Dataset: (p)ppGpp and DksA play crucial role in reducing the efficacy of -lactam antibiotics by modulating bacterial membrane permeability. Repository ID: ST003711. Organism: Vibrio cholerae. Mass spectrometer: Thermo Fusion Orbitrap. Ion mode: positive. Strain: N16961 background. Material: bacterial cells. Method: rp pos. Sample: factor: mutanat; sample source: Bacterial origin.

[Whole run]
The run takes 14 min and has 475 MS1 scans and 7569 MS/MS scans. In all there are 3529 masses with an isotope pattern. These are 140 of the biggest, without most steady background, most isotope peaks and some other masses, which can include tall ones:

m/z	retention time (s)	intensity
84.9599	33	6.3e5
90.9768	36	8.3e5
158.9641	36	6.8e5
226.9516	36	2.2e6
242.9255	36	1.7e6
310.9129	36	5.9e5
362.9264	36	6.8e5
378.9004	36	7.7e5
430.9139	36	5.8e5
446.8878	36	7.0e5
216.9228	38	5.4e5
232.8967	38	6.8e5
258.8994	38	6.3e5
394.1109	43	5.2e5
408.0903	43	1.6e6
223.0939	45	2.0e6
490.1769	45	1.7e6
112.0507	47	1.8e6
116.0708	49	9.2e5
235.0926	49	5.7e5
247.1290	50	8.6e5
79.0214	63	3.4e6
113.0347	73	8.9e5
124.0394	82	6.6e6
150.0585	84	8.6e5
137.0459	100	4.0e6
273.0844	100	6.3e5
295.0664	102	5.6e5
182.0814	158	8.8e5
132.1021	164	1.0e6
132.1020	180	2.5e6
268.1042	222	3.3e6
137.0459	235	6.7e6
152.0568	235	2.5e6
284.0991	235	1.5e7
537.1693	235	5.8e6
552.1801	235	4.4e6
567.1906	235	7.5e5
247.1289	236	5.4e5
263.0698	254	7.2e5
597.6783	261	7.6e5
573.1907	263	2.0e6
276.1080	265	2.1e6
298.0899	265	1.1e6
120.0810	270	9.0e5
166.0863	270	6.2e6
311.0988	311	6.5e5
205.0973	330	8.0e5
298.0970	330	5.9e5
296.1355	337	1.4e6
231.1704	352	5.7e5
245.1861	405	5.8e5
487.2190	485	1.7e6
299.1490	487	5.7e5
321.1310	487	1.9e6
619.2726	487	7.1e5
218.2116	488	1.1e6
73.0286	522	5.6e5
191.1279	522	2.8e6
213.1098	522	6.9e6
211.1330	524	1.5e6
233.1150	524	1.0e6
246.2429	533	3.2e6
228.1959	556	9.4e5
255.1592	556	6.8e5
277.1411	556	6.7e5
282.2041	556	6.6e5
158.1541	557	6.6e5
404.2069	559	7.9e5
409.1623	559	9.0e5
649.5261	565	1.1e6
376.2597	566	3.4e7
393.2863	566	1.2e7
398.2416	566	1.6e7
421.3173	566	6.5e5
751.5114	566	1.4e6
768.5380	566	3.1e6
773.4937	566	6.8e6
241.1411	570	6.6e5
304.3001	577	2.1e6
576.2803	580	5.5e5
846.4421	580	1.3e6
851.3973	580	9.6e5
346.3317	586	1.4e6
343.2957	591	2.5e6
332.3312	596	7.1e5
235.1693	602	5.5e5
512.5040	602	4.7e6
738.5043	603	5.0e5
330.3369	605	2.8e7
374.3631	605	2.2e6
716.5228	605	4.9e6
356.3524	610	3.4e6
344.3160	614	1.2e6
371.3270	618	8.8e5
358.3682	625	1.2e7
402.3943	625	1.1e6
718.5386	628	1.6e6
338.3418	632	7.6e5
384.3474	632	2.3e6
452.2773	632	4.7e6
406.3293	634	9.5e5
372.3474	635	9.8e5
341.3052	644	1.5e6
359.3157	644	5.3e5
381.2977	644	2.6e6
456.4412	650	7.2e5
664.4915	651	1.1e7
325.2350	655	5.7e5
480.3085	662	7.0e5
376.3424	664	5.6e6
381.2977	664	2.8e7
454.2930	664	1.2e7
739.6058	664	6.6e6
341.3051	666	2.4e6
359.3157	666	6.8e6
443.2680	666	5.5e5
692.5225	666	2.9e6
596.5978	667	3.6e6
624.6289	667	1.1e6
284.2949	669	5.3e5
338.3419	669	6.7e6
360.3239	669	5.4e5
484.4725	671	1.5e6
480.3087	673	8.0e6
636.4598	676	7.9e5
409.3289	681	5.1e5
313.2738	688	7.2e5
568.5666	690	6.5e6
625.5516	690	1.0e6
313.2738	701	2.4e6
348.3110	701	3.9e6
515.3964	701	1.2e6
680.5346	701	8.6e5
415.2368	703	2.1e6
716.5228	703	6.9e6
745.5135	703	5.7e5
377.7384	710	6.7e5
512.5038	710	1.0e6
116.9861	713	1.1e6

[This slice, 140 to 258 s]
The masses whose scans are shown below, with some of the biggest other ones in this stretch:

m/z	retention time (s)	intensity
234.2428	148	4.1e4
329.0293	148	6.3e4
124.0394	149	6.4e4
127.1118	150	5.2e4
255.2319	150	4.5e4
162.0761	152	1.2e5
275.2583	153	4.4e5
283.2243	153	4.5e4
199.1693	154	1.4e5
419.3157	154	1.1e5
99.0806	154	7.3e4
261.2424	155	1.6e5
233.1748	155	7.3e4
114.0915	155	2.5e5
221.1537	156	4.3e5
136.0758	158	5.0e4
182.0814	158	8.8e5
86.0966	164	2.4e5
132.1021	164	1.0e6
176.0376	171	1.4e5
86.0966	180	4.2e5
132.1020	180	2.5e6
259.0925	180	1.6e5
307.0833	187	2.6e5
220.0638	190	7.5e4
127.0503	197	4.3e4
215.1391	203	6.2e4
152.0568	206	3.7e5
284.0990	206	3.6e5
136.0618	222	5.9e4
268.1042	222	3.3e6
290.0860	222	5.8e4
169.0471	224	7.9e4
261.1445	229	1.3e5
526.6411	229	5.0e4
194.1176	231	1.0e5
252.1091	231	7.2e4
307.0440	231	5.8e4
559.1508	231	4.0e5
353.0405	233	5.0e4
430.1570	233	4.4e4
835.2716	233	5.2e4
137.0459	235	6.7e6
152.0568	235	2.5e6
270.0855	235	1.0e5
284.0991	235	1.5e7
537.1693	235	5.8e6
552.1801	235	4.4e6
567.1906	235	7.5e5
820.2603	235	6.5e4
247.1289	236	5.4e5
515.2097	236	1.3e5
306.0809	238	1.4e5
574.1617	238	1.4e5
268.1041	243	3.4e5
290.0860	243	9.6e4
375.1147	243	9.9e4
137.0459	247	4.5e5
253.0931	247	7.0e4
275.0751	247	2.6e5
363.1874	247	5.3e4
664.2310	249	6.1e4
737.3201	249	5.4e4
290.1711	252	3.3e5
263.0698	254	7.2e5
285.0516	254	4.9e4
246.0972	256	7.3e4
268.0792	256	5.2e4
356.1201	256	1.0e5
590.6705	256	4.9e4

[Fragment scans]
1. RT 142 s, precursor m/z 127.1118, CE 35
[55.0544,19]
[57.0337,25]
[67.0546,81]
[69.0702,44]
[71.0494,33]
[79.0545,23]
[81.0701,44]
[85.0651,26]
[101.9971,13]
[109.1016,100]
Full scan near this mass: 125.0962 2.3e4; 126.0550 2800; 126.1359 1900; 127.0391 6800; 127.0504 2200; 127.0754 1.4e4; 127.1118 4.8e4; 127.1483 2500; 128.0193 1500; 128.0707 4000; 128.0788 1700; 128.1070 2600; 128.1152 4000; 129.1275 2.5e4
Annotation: Ion C8H15O+, likely [M+H]+ of C8H14O; structure open. Estimated probability 0.92.
Fragment ions: 109.1016 C8H13+ (H2O lost); 85.0651 C5H9O+ (C3H6 lost); 81.0701 C6H9+ (C2H6O lost); 79.0545 C6H7+; 71.0494 C4H7O+ (C4H8 lost); 69.0702 C5H9+ (C3H6O lost); 67.0546 C5H7+ (C3H8O lost); 57.0337 C3H5O+ (C5H10 lost); 55.0544 C4H7+ (C4H8O lost)

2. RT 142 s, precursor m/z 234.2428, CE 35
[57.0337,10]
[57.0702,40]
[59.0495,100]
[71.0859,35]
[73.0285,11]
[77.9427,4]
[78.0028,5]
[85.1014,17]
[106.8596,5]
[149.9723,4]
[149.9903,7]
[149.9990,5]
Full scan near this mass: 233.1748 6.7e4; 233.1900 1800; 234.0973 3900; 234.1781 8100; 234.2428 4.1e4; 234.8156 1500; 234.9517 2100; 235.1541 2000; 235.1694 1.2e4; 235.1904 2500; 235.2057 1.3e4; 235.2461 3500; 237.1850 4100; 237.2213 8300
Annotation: Ion C13H32NO2+, likely [M+NH4]+ of C13H28O2; structure open. Estimated probability 0.91. Class: Organooxygen compounds.
Fragment ions: 85.1014 C6H13+; 71.0859 C5H11+; 59.0495 C3H7O+; 57.0702 C4H9+; 57.0337 C3H5O+

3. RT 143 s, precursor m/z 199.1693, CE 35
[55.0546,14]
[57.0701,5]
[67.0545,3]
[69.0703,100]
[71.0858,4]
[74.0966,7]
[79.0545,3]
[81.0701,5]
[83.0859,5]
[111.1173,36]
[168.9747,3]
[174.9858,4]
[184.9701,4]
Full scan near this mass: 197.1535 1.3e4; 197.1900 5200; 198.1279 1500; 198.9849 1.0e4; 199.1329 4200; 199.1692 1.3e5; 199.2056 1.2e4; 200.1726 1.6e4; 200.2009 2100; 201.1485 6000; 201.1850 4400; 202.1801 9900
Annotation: Ion formula C12H23O2+; adduct and structure open. Estimated probability 1.00.
Fragment ions: 111.1173 C8H15+ (C4H8O2 lost); 83.0859 C6H11+ (C6H12O2 lost); 81.0701 C6H9+ (C6H14O2 lost); 71.0858 C5H11+ (C7H12O2 lost); 69.0703 C5H9+ (C7H14O2 lost); 57.0701 C4H9+ (C8H14O2 lost); 55.0546 C4H7+ (C8H16O2 lost)

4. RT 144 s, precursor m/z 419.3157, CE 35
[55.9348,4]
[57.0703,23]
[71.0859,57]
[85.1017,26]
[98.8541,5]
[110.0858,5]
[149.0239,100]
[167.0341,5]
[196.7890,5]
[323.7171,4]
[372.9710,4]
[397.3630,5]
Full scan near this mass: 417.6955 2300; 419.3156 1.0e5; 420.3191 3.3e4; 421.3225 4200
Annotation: Best formula C26H42O4 as [M+H]+; not identified further.
Fragment ions: 167.0341 C8H7O4+; 149.0239 C8H5O3+; 85.1017 C6H13+; 71.0859 C5H11+; 57.0703 C4H9+

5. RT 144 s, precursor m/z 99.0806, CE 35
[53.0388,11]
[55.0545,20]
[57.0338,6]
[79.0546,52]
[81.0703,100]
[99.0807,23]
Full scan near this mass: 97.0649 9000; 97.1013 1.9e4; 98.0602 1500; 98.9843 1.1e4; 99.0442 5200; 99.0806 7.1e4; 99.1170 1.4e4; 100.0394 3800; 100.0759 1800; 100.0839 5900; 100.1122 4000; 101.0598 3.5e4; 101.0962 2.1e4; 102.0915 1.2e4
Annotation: Ion C6H11O+, likely [M+H]+ of C6H10O; structure open. Estimated probability 0.78.
Chance of each structure for C6H10O [M+H]+: 22% Cyclohexanone, O=C1CCCCC1; 8% 3-methylcyclopentanone, CC1CCC(=O)C1; 7% 4-hexen-3-one, CC=CC(=O)CC; 63% none of these
Fragment ions: 99.0807 C6H11O+ precursor; 81.0703 C6H9+ (H2O lost); 57.0338 C3H5O+ (C3H6 lost); 55.0545 C4H7+ (C2H4O lost); 53.0388 C4H5+ (C2H6O lost)

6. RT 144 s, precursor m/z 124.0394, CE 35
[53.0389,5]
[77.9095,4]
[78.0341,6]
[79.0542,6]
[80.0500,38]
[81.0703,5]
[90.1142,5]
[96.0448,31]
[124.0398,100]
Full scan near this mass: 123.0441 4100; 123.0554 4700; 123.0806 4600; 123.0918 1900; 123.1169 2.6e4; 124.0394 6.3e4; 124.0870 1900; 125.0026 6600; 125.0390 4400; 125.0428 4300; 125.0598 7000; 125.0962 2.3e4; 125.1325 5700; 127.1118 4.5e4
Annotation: Ion formula C6H6NO2+; adduct and structure open. Estimated probability 1.00. Class: Pyridines and derivatives.
Fragment ions: 124.0398 C6H6NO2+ precursor; 96.0448 C5H6NO+ (CO lost); 80.0500 C5H6N+ (CO2 lost); 78.0341 C5H4N+ (CH2O2 lost); 53.0389 C4H5+ (C2HNO2 lost)

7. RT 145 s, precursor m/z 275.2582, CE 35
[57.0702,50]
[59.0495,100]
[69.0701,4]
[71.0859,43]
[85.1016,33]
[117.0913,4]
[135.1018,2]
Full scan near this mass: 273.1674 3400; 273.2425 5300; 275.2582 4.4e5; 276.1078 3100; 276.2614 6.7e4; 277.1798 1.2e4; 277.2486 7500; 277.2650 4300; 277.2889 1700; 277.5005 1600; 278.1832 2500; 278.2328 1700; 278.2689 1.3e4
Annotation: Ion C16H35O3+, likely [M+H]+ of C16H34O3; structure open. Estimated probability 0.99.
Chance of each structure for C16H34O3 [M+H]+: 11% 1-(1-decoxypropan-2-yloxy)propan-2-ol, CCCCCCCCCCOCC(C)OCC(C)O; 8% CC(C)CCCC(C)CCOCC(C)OCC(C)O (in silico); 81% none of these
Fragment ions: 85.1016 C6H13+ (C10H22O3 lost); 71.0859 C5H11+; 69.0701 C5H9+; 59.0495 C3H7O+; 57.0702 C4H9+

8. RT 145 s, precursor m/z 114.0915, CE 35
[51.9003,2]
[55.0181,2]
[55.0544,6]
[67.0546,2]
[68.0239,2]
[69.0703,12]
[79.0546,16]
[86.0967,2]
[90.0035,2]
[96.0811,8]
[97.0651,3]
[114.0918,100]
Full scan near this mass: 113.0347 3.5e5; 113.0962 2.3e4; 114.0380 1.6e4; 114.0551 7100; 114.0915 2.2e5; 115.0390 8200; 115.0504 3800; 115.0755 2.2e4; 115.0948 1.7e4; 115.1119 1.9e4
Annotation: Ion formula C6H12NO+; adduct and structure open. Estimated probability 1.00.
Fragment ions: 114.0918 C6H12NO+ precursor; 97.0651 C6H9O+ (NH3 lost); 96.0811 C6H10N+ (H2O lost); 86.0967 C5H12N+ (CO lost); 79.0546 C6H7+ (H2O + NH3 lost); 69.0703 C5H9+ (CH3NO lost); 67.0546 C5H7+ (CH5NO lost); 55.0544 C4H7+ (C2H5NO lost); 55.0181 C3H3O+ (C3H9N lost)

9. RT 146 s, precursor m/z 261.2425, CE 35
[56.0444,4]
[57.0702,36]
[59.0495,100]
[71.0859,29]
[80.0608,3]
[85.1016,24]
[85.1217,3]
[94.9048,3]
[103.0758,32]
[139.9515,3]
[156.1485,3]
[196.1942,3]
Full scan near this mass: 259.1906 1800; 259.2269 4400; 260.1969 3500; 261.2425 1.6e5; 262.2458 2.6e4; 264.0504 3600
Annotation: Ion C15H33O3+, likely [M+H]+ of C15H32O3; structure open. Estimated probability 0.96. Class: Organooxygen compounds.
Chance of each structure for C15H32O3 [M+H]+: 45% 1-[2-(2-methoxyethoxy)ethoxy]decane, CCCCCCCCCCOCCOCCOC; 55% none of these
Fragment ions: 103.0758 C5H11O2+ (C10H22O lost); 85.1016 C6H13+ (C9H20O3 lost); 71.0859 C5H11+ (C10H22O3 lost); 59.0495 C3H7O+; 57.0702 C4H9+

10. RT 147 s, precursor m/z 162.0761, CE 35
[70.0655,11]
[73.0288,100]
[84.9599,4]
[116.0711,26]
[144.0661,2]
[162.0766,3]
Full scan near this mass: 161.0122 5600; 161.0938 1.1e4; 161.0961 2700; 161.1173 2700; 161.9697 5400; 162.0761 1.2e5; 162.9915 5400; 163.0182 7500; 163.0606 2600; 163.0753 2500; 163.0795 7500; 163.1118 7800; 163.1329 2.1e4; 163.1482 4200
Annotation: Ion formula C6H12NO4+; adduct and structure open. Estimated probability 0.99.
Fragment ions: 162.0766 C6H12NO4+ precursor; 116.0711 C5H10NO2+ (CH2O2 lost); 73.0288 C3H5O2+ (C3H7NO2 lost); 70.0655 C4H8N+ (C2H4O4 lost)

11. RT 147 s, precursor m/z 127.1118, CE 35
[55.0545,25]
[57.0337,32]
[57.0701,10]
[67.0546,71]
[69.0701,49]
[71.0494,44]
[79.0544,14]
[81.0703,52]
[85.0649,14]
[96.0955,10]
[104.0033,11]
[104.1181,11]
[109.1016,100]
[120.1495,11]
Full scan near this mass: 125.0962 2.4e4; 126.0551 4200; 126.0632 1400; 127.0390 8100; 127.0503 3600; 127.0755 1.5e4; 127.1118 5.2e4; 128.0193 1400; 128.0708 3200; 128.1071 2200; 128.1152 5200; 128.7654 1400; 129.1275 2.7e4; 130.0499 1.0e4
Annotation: Ion C8H15O+, likely [M+H]+ of C8H14O; structure open. Estimated probability 0.92.
Fragment ions: 109.1016 C8H13+ (H2O lost); 85.0649 C5H9O+ (C3H6 lost); 81.0703 C6H9+ (C2H6O lost); 79.0544 C6H7+; 71.0494 C4H7O+ (C4H8 lost); 69.0701 C5H9+ (C3H6O lost); 67.0546 C5H7+ (C3H8O lost); 57.0701 C4H9+ (C4H6O lost); 57.0337 C3H5O+ (C5H10 lost); 55.0545 C4H7+ (C4H8O lost)

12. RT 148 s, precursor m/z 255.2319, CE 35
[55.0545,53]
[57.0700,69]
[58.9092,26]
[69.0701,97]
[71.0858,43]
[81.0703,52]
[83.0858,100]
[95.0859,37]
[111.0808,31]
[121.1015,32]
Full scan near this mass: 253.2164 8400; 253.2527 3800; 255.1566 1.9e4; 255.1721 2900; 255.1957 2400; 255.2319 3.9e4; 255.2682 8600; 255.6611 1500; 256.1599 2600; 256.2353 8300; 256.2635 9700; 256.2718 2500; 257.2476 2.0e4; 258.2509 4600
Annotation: Ion formula C16H31O2+; adduct and structure open. Estimated probability 1.00. Class: Fatty Acyls.
Fragment ions: 121.1015 C9H13+; 111.0808 C7H11O+ (C9H20O lost); 95.0859 C7H11+ (C9H20O2 lost); 83.0858 C6H11+ (C10H20O2 lost); 81.0703 C6H9+ (C10H22O2 lost); 71.0858 C5H11+ (C11H20O2 lost); 69.0701 C5H9+ (C11H22O2 lost); 57.0700 C4H9+ (C12H22O2 lost); 55.0545 C4H7+

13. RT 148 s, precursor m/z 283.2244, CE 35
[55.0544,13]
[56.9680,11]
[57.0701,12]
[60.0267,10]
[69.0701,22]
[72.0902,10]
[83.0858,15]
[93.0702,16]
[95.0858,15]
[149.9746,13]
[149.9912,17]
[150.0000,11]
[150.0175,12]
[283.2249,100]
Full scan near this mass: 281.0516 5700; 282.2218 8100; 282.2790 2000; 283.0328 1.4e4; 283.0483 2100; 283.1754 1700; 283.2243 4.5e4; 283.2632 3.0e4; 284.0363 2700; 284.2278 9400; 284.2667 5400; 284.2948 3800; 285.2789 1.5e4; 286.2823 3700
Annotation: Ion C15H32NaO3+, likely [M+Na]+ of C15H32O3; structure open. Estimated probability 0.90. Class: Organooxygen compounds. This ion alone may not settle the call.
Fragment ions: 283.2249 C15H32NaO3+ precursor; 95.0858 C7H11+; 93.0702 C7H9+; 83.0858 C6H11+; 69.0701 C5H9+; 57.0701 C4H9+; 55.0544 C4H7+

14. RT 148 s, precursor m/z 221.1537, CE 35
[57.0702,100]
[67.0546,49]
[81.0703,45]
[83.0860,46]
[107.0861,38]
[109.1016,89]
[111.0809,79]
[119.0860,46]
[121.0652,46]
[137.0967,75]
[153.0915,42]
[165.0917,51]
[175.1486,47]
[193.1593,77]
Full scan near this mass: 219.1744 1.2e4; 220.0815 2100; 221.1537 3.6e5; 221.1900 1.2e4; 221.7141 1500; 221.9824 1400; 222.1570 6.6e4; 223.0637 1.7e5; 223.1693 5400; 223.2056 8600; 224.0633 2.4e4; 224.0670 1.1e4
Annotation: Ion formula C14H21O2+; adduct and structure open. Estimated probability 1.00.
Fragment ions: 193.1593 C13H21O+ (CO lost); 175.1486 C13H19+ (CH2O2 lost); 165.0917 C10H13O2+ (C4H8 lost); 153.0915 C9H13O2+ (C5H8 lost); 137.0967 C9H13O+ (C5H8O lost); 121.0652 C8H9O+ (C6H12O lost); 119.0860 C9H11+ (C5H10O2 lost); 111.0809 C7H11O+ (C7H10O lost); 109.1016 C8H13+ (C6H8O2 lost); 107.0861 C8H11+ (C6H10O2 lost); 83.0860 C6H11+ (C8H10O2 lost); 81.0703 C6H9+ (C8H12O2 lost); 67.0546 C5H7+ (C9H14O2 lost); 57.0702 C4H9+ (C10H12O2 lost)

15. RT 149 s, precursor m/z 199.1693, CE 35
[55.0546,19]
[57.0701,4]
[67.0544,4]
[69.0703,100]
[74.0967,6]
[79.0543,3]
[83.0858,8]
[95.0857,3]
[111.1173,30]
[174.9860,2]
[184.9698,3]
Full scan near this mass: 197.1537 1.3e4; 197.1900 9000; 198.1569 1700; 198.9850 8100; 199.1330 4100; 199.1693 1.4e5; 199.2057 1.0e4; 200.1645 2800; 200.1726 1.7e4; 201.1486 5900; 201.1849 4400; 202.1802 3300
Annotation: Ion formula C12H23O2+; adduct and structure open. Estimated probability 1.00.
Fragment ions: 111.1173 C8H15+ (C4H8O2 lost); 83.0858 C6H11+ (C6H12O2 lost); 69.0703 C5H9+ (C7H14O2 lost); 55.0546 C4H7+ (C8H16O2 lost)

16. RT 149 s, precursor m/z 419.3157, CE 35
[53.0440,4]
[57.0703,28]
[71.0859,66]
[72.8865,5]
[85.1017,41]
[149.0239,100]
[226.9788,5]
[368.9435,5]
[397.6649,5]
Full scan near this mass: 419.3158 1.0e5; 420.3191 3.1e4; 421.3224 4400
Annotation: Formula C26H42O4 ([M+H]+), rings plus double bonds: 6. No structure assigned.
Fragment ions: 149.0239 C8H5O3+; 85.1017 C6H13+; 71.0859 C5H11+; 57.0703 C4H9+

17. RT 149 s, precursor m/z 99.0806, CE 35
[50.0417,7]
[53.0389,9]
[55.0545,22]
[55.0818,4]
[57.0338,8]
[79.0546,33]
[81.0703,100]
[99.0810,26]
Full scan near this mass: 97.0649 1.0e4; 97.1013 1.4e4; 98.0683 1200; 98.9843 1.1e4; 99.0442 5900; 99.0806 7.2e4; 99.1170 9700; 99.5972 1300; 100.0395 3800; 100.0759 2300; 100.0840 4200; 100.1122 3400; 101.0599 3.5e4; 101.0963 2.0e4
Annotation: Ion C6H11O+, likely [M+H]+ of C6H10O; structure open. Estimated probability 0.78.
Chance of each structure for C6H10O [M+H]+: 21% Cyclohexanone, O=C1CCCCC1; 8% 3-methylcyclopentanone, CC1CCC(=O)C1; 7% 4-hexen-3-one, CC=CC(=O)CC; 64% none of these
Fragment ions: 99.0810 C6H11O+ precursor; 81.0703 C6H9+ (H2O lost); 57.0338 C3H5O+ (C3H6 lost); 55.0545 C4H7+ (C2H4O lost); 53.0389 C4H5+ (C2H6O lost)

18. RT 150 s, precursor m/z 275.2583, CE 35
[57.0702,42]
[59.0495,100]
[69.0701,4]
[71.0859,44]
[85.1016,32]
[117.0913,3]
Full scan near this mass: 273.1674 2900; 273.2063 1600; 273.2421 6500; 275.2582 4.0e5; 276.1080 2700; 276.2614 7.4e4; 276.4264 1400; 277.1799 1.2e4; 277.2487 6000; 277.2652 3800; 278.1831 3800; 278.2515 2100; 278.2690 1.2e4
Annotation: Ion C16H35O3+, likely [M+H]+ of C16H34O3; structure open. Estimated probability 0.99.
Chance of each structure for C16H34O3 [M+H]+: 11% 1-(1-decoxypropan-2-yloxy)propan-2-ol, CCCCCCCCCCOCC(C)OCC(C)O; 8% CC(C)CCCC(C)CCOCC(C)OCC(C)O (in silico); 81% none of these
Fragment ions: 85.1016 C6H13+ (C10H22O3 lost); 71.0859 C5H11+; 59.0495 C3H7O+; 57.0702 C4H9+

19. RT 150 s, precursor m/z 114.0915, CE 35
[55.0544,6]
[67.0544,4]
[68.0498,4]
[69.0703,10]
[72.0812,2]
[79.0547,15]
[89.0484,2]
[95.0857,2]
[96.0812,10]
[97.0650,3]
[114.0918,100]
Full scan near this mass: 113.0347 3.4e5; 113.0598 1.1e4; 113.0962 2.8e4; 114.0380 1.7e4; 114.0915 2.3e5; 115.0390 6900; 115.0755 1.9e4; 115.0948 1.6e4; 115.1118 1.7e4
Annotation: Ion formula C6H12NO+; adduct and structure open. Estimated probability 1.00.
Fragment ions: 114.0918 C6H12NO+ precursor; 97.0650 C6H9O+ (NH3 lost); 96.0812 C6H10N+ (H2O lost); 79.0547 C6H7+ (H2O + NH3 lost); 72.0812 C4H10N+ (C2H2O lost); 69.0703 C5H9+ (CH3NO lost); 68.0498 C4H6N+ (C2H6O lost); 67.0544 C5H7+ (CH5NO lost); 55.0544 C4H7+ (C2H5NO lost)

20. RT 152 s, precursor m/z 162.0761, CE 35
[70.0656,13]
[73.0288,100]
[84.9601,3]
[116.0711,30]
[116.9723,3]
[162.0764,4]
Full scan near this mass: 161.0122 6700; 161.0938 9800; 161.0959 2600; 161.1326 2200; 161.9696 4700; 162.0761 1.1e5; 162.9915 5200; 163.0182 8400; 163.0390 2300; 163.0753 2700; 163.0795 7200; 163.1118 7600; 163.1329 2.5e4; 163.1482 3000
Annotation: Ion formula C6H12NO4+; adduct and structure open. Estimated probability 0.99.
Fragment ions: 162.0764 C6H12NO4+ precursor; 116.0711 C5H10NO2+ (CH2O2 lost); 73.0288 C3H5O2+ (C3H7NO2 lost); 70.0656 C4H8N+ (C2H4O4 lost)

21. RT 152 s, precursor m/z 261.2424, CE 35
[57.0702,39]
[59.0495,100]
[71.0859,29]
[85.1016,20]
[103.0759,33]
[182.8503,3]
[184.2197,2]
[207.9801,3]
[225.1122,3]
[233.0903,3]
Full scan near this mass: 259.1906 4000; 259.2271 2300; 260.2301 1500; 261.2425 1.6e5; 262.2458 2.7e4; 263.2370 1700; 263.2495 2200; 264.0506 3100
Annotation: Ion C15H33O3+, likely [M+H]+ of C15H32O3; structure open. Estimated probability 0.97. Class: Organooxygen compounds.
Chance of each structure for C15H32O3 [M+H]+: 45% 1-[2-(2-methoxyethoxy)ethoxy]decane, CCCCCCCCCCOCCOCCOC; 55% none of these
Fragment ions: 103.0759 C5H11O2+ (C10H22O lost); 85.1016 C6H13+ (C9H20O3 lost); 71.0859 C5H11+ (C10H22O3 lost); 59.0495 C3H7O+; 57.0702 C4H9+

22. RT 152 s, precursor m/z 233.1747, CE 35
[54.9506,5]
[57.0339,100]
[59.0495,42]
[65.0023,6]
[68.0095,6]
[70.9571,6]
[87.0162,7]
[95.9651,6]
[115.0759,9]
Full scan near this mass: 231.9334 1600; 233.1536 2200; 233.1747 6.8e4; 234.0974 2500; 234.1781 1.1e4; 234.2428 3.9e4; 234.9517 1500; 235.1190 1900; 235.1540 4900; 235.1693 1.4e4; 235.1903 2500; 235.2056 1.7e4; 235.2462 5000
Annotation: Ion formula C12H25O4+; adduct and structure open. Estimated probability 0.98.
Chance of each structure: 5% C=CCOCC(C)OCC(C)OCC(C)O as [M+H]+; 5% Tetrapropylene glycol, CC(O)COC(C)COC(C)COC(C)CO as [M+H-H2O]+; 90% none of these
Fragment ions: 115.0759 C6H11O2+ (C6H14O2 lost); 65.0023 C4HO+; 59.0495 C3H7O+ (C9H18O3 lost); 57.0339 C3H5O+ (C9H20O3 lost)

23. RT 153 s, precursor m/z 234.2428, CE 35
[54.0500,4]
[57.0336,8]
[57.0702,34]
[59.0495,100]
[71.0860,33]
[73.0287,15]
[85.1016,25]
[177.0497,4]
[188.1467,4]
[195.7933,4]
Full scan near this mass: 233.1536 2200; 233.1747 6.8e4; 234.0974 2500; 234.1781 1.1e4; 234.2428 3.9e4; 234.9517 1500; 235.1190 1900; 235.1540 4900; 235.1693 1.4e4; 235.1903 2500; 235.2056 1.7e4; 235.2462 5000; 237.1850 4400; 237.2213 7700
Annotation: Ion C13H32NO2+, likely [M+NH4]+ of C13H28O2; structure open. Estimated probability 0.92. Class: Organooxygen compounds.
Fragment ions: 85.1016 C6H13+; 71.0860 C5H11+; 59.0495 C3H7O+; 57.0702 C4H9+; 57.0336 C3H5O+

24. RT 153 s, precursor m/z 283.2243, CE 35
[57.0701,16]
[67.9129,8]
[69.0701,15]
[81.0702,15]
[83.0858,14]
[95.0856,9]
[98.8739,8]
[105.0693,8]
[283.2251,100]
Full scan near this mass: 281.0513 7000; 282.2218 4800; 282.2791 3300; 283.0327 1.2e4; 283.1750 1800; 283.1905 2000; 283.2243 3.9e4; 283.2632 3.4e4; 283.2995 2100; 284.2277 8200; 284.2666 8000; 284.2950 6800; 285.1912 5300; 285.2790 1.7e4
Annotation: Ion C15H32NaO3+, likely [M+Na]+ of C15H32O3; structure open. Estimated probability 0.90. Class: Organooxygen compounds. This ion alone may not settle the call.
Fragment ions: 283.2251 C15H32NaO3+ precursor; 95.0856 C7H11+; 83.0858 C6H11+; 81.0702 C6H9+; 69.0701 C5H9+; 57.0701 C4H9+

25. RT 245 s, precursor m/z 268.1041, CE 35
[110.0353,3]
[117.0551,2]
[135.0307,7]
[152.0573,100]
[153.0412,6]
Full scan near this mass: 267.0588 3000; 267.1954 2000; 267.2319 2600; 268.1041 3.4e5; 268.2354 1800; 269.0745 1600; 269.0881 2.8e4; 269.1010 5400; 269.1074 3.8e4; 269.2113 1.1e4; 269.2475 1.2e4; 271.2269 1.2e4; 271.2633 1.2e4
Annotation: 2'-Deoxyguanosine, C10H13N5O4, [M+H]+, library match (level 2). SMILES N=c1nc(O)c2ncn(C3CC(O)C(CO)O3)c2[nH]1 Stereochemistry is not determined. Class: Nucleosides, nucleotides, and analogues > Purine nucleosides.
Fragment ions: 153.0412 C5H5N4O2+ (C5H9NO2 lost); 152.0573 C5H6N5O+ from *n1cnc2c(O)nc(=N)[nH]c21; 135.0307 C5H3N4O+ (C5H11NO3 lost); 117.0551 C5H9O3+ from *C1CC(O)C(CO)O1; 110.0353 C4H4N3O+ (C6H10N2O3 lost)

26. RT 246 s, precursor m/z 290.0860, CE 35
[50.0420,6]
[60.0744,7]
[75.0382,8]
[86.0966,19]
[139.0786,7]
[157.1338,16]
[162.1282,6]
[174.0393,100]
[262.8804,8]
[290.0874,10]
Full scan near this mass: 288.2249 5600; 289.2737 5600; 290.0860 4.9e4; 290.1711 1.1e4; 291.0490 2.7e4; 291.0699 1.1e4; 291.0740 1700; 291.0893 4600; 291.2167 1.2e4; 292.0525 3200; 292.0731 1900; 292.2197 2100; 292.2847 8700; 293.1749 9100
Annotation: Appears at about the same time as scan 25, and the two masses fit one molecule, C10H13N5O4, as [M+H]+ there and [M+Na]+ here. The ion is then C10H13N5NaO4+.
Fragment ions: 290.0874 C10H13N5NaO4+ precursor; 174.0393 C5H5N5NaO+ (C5H8O3 lost)

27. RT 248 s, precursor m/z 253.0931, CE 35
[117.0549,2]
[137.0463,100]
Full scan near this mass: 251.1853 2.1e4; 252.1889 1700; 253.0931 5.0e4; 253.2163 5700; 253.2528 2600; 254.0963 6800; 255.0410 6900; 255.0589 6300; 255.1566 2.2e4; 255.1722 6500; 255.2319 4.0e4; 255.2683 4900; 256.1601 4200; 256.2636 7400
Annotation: Neutral formula C10H12N4O4 ([M+H]+); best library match Deoxyinosine, SMILES [nH]1cnc2c(ncn2C2CC(O)C(CO)O2)c1=O. Belongs to Nucleosides, nucleotides, and analogues > Purine nucleosides.
Fragment ions: 137.0463 C5H5N4O+ from *n1cnc2c(=O)[nH]cnc21; 117.0549 C5H9O3+ from *C1CC(O)C(CO)O1

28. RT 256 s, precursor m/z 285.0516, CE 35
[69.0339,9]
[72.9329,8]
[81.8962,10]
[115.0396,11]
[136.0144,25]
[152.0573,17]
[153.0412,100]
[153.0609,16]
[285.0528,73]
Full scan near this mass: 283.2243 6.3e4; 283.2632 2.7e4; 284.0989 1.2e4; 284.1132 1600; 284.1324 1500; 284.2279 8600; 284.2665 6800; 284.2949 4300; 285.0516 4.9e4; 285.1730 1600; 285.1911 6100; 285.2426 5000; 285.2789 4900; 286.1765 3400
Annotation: Ion formula C9H14N2NaO5S+; adduct and structure open. Estimated probability 0.97. Class: Carboxylic acids and derivatives. This ion alone may not settle the call.
Fragment ions: 285.0528 C9H14N2NaO5S+ precursor; 153.0609 C8H11NS+•; 115.0396 C5H7O3+ (C4H7N2NaO2S lost); 69.0339 C4H5O+

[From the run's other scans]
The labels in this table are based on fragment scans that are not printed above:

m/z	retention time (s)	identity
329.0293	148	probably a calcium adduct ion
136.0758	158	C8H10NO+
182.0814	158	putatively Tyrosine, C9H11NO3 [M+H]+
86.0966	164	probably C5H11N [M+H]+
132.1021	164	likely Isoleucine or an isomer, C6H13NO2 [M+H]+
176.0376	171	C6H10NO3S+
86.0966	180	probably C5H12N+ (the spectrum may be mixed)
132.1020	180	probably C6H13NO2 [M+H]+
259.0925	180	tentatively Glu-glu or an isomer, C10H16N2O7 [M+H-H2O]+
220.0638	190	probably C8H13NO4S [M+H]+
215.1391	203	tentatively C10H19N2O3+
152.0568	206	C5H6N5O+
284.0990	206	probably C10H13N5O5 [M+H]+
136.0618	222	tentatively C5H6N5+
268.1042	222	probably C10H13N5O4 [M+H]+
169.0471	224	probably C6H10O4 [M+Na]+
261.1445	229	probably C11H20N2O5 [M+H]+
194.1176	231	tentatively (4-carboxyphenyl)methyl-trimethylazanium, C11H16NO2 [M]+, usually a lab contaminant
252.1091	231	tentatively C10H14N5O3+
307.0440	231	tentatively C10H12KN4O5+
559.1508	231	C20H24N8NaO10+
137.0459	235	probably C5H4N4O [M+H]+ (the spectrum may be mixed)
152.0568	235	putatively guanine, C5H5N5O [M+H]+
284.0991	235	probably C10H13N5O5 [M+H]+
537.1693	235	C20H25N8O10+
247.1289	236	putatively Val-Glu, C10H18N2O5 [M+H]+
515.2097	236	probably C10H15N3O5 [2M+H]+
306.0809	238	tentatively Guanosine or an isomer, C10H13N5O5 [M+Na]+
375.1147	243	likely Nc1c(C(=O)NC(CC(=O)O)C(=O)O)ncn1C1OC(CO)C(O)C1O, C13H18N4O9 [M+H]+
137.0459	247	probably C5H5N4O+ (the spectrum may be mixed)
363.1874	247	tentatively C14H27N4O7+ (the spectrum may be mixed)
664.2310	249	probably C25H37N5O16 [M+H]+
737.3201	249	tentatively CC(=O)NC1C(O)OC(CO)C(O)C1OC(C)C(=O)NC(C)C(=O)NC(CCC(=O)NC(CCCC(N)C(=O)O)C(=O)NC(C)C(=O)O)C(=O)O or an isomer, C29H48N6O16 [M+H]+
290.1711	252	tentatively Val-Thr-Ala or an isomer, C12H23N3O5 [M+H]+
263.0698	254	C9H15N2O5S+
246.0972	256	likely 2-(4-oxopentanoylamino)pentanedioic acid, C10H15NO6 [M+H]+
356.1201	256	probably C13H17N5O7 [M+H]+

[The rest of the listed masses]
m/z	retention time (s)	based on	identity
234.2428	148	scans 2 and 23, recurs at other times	probably C13H28O2 [M+NH4]+ (perhaps background, or a peak's tail)
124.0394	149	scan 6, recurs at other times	C6H6NO2+ (perhaps background, or a peak's tail)
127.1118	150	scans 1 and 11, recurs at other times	probably C8H14O [M+H]+ (perhaps background, or a peak's tail)
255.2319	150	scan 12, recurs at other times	C16H31O2+ (perhaps background, or a peak's tail)
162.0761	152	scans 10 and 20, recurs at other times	C6H12NO4+ (perhaps background, or a peak's tail)
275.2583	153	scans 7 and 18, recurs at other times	probably C16H34O3 [M+H]+ (perhaps background, or a peak's tail)
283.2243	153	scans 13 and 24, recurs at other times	probably C15H32O3 [M+Na]+ (perhaps background, or a peak's tail)
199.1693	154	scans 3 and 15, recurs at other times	C12H23O2+ (perhaps background, or a peak's tail)
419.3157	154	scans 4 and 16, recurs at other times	probably C26H42O4 [M+H]+ (perhaps background, or a peak's tail)
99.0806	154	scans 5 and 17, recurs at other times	probably C6H10O [M+H]+ (perhaps background, or a peak's tail)
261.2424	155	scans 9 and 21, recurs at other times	probably C15H32O3 [M+H]+ (perhaps background, or a peak's tail)
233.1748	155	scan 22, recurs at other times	C12H25O4+ (perhaps background, or a peak's tail)
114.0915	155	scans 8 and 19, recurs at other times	C6H12NO+ (perhaps background, or a peak's tail)
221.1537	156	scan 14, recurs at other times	C14H21O2+ (perhaps background, or a peak's tail)
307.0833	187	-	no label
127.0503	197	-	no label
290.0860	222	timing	probably [M+Na]+ of the molecule that gives 268.1042 (C10H13N5O4)
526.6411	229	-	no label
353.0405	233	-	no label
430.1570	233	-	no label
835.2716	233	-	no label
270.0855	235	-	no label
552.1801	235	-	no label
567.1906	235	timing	probably [2M+H]+ of the molecule that gives 284.0991 (C10H13N5O5)
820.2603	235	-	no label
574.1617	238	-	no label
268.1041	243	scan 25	putatively 2'-Deoxyguanosine, C10H13N5O4 [M+H]+
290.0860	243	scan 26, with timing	probably [M+Na]+ of the molecule that gives 268.1041 (putatively 2'-Deoxyguanosine)
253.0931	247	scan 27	putatively Deoxyinosine, C10H12N4O4 [M+H]+
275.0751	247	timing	probably [M+Na]+ of the molecule that gives 253.0931 (putatively Deoxyinosine)
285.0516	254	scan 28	probably C9H14N2NaO5S+
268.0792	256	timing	probably [M+Na]+ of the molecule that gives 246.0972 (likely 2-(4-oxopentanoylamino)pentanedioic acid)
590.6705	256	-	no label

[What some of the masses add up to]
- At 222 s, 2 masses probably come from one molecule, C10H13N5O4: 268.1042 [M+H]+ and 290.0860 [M+Na]+.
- At 235 s, 2 masses probably come from one molecule, C10H13N5O5: 284.0991 [M+H]+ and 567.1906 [2M+H]+.
- At 243 s, 2 masses probably come from one molecule, putatively 2'-Deoxyguanosine (C10H13N5O4): 268.1041 [M+H]+ and 290.0860 [M+Na]+.
- At 247 s, 2 masses probably come from one molecule, putatively Deoxyinosine (C10H12N4O4): 253.0931 [M+H]+ and 275.0751 [M+Na]+.
- At 256 s, 2 masses probably come from one molecule, likely 2-(4-oxopentanoylamino)pentanedioic acid (C10H15NO6): 246.0972 [M+H]+ and 268.0792 [M+Na]+.